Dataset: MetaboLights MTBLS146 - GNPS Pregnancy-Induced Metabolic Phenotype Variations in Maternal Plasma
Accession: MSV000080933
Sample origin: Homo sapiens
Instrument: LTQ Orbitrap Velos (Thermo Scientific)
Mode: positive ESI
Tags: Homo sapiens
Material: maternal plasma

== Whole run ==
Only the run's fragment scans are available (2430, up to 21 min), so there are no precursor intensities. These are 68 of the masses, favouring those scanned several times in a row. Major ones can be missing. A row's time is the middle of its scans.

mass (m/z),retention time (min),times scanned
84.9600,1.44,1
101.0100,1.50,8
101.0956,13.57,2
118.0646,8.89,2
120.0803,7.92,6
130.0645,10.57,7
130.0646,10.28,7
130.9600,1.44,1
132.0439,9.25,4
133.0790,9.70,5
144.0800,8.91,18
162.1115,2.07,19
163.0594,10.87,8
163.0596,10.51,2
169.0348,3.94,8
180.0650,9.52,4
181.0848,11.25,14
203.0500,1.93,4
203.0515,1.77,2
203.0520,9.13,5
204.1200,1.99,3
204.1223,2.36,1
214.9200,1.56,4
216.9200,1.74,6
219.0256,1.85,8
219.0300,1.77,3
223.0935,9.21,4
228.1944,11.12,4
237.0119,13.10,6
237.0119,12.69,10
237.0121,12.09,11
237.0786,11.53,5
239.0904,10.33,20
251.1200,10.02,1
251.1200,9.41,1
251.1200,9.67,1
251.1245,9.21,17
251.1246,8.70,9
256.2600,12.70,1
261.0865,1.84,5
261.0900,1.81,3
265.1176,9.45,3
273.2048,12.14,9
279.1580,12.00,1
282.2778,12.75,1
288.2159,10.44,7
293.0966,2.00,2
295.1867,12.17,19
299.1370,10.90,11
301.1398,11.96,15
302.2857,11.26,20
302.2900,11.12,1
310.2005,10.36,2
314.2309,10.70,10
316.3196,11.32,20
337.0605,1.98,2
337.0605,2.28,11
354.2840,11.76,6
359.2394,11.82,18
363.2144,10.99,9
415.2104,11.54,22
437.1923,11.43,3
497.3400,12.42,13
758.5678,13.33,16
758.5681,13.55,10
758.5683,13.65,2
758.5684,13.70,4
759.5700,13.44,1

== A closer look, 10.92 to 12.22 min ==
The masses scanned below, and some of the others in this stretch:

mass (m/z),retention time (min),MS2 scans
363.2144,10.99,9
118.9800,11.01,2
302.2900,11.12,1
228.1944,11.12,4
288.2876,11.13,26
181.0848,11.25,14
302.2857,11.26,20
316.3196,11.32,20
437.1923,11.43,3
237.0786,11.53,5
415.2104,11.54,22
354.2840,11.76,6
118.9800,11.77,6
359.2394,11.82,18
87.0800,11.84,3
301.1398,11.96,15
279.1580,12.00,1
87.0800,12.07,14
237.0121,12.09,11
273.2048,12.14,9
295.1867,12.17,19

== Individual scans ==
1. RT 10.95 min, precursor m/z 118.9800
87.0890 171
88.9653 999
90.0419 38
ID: Reads as inorganic or metal-containing ion. This scan alone may not settle the call. Estimated probability 0.78.

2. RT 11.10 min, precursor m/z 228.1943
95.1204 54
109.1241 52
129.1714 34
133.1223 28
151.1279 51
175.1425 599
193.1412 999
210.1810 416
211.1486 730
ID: Ion formula probably C13H26NO2+. This scan alone may not settle the call. Much of the strong signal is not assigned to this ion.

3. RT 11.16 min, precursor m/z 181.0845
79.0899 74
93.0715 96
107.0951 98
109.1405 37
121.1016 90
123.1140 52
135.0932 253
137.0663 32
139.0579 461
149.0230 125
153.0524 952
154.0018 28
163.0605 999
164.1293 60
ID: Ion formula probably C10H13O3+. This scan alone may not settle the call. Much of the strong signal is not assigned to this ion.

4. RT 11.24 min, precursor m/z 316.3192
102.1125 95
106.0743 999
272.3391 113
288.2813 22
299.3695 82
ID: Ion formula probably C19H42NO2+. This scan alone may not settle the call. Much of the strong signal is not assigned to this ion.

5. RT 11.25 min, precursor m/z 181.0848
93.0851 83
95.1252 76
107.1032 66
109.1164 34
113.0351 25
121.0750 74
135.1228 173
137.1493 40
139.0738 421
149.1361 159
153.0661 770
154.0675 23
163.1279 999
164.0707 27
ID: Ion formula probably C10H13O3+. This scan alone may not settle the call. Much of the strong signal is not assigned to this ion.

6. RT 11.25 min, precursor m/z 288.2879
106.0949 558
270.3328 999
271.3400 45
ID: Ion formula probably C17H38NO2+. This scan alone may not settle the call. Much of the strong signal is not assigned to this ion.

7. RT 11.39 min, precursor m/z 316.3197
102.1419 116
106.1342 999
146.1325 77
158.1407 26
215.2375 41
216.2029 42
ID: Ion formula probably C19H42NO2+. This scan alone may not settle the call. Much of the strong signal is not assigned to this ion.

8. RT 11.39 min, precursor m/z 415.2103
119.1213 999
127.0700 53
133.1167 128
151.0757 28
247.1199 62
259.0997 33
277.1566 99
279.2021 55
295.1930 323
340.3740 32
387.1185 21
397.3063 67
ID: Ion formula probably C22H32NaO6+. This scan alone may not settle the call. Much of the strong signal is not assigned to this ion.

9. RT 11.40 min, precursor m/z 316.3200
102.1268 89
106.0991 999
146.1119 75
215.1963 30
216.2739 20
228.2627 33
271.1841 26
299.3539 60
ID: Ion formula probably C19H42NO2+. This scan alone may not settle the call. Much of the strong signal is not assigned to this ion.

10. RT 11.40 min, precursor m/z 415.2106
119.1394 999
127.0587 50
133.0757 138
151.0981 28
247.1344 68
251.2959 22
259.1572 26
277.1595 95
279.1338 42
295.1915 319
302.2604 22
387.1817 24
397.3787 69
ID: Ion formula probably C22H32NaO6+. This scan alone may not settle the call. Much of the strong signal is not assigned to this ion.

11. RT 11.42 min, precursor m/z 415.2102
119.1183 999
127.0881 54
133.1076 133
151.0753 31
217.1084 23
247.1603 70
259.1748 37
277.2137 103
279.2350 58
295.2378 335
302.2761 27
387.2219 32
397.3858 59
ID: Ion formula probably C22H32NaO6+. This scan alone may not settle the call. Much of the strong signal is not assigned to this ion.

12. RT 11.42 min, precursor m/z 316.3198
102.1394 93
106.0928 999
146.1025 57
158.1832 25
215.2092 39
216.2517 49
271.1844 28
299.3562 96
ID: Ion formula probably C19H42NO2+. This scan alone may not settle the call. Much of the strong signal is not assigned to this ion.

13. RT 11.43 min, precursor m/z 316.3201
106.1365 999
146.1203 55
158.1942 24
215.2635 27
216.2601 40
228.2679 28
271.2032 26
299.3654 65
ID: Ion formula probably C19H42NO2+. This scan alone may not settle the call. Much of the strong signal is not assigned to this ion.

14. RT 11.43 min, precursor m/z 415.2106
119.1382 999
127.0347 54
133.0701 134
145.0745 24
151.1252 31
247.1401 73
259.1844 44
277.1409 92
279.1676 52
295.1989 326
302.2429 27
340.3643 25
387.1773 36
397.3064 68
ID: Ion formula probably C24H31O6+. This scan alone may not settle the call. Much of the strong signal is not assigned to this ion.

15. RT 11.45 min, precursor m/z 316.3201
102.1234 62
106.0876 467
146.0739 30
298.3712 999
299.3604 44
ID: Ion formula probably C19H42NO2+. This scan alone may not settle the call. Much of the strong signal is not assigned to this ion.

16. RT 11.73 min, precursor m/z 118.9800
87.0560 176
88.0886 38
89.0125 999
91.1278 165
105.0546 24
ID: Reads as inorganic or metal-containing ion. This scan alone may not settle the call. Estimated probability 0.78.

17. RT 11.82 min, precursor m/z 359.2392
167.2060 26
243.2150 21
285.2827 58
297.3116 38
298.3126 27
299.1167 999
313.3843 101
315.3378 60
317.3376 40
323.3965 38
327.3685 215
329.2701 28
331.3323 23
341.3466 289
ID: Reads as siloxane background ion. This scan alone may not settle the call. Estimated probability 0.93.

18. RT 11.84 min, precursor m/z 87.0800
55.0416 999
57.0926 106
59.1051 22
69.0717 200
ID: Composition C5H11O+; not identified further. This scan alone may not settle the call. Much of the strong signal is not assigned to this ion.

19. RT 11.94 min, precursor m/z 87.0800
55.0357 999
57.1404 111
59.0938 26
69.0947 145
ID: Ion formula probably C5H11O+. Much of the strong signal is not assigned to this ion.

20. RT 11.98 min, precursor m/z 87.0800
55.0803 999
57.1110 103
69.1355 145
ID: Composition C5H11O+; not identified further. This scan alone may not settle the call. Much of the strong signal is not assigned to this ion.

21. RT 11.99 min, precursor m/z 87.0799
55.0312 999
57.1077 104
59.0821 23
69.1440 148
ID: Composition C5H11O+; not identified further. This scan alone may not settle the call. Much of the strong signal is not assigned to this ion.

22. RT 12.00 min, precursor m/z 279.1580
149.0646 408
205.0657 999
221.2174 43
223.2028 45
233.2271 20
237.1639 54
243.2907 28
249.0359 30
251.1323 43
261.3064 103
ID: Ion formula probably C16H23O4+. This scan alone may not settle the call. Much of the strong signal is not assigned to this ion.

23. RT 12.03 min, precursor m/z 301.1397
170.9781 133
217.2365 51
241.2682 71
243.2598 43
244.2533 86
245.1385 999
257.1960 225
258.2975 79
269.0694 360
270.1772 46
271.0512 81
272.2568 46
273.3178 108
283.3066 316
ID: Ion formula probably C16H22NaO4+. This ion alone may not settle the call. Much of the strong signal is not assigned to this ion.

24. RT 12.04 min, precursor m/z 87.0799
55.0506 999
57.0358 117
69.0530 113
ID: Ion formula probably C5H11O+. Much of the strong signal is not assigned to this ion.

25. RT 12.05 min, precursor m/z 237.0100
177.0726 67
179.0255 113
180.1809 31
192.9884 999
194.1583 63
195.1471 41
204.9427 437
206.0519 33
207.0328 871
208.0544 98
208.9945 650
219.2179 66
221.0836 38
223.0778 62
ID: Reads as inorganic or metal-containing ion. This scan alone may not settle the call. Estimated probability 0.71.

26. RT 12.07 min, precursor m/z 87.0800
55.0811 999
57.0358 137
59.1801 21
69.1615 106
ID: Ion formula probably C5H11O+. This scan alone may not settle the call. Much of the strong signal is not assigned to this ion.

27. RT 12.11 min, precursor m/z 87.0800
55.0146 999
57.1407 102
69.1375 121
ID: Ion formula probably C5H11O+. This scan alone may not settle the call. Much of the strong signal is not assigned to this ion.

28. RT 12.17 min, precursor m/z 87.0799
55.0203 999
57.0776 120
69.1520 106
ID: Ion formula probably C5H11O+. Much of the strong signal is not assigned to this ion.

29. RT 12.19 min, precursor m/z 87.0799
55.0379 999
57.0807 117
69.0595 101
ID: Ion formula probably C5H11O+. Much of the strong signal is not assigned to this ion.

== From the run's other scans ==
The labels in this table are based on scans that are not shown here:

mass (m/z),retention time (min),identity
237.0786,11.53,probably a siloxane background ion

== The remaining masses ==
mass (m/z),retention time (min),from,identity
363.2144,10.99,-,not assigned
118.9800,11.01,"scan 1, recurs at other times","probably an inorganic or metal-containing ion (perhaps background, or a peak's tail)"
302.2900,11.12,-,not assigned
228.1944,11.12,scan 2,tentatively C13H26NO2+ (the spectrum may be mixed)
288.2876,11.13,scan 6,tentatively C17H38NO2+ (the spectrum may be mixed)
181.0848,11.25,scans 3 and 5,tentatively C10H13O3+ (the spectrum may be mixed)
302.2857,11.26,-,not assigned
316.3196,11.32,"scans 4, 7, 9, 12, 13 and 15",tentatively C19H42NO2+ (the spectrum may be mixed)
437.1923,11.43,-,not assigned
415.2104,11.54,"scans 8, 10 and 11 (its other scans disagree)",tentatively C22H32NaO6+ (the spectrum may be mixed)
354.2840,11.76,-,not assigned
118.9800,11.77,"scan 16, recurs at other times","probably an inorganic or metal-containing ion (perhaps background, or a peak's tail)"
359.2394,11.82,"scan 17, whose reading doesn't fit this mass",not assigned
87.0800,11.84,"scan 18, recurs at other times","probably C5H11O+ (the spectrum may be mixed) (perhaps background, or a peak's tail)"
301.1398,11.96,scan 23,tentatively C16H22NaO4+ (the spectrum may be mixed)
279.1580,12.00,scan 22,tentatively C16H23O4+ (the spectrum may be mixed)
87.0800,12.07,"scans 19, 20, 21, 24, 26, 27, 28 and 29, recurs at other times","tentatively C5H11O+ (the spectrum may be mixed) (perhaps background, or a peak's tail)"
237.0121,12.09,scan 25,probably an inorganic or metal-containing ion
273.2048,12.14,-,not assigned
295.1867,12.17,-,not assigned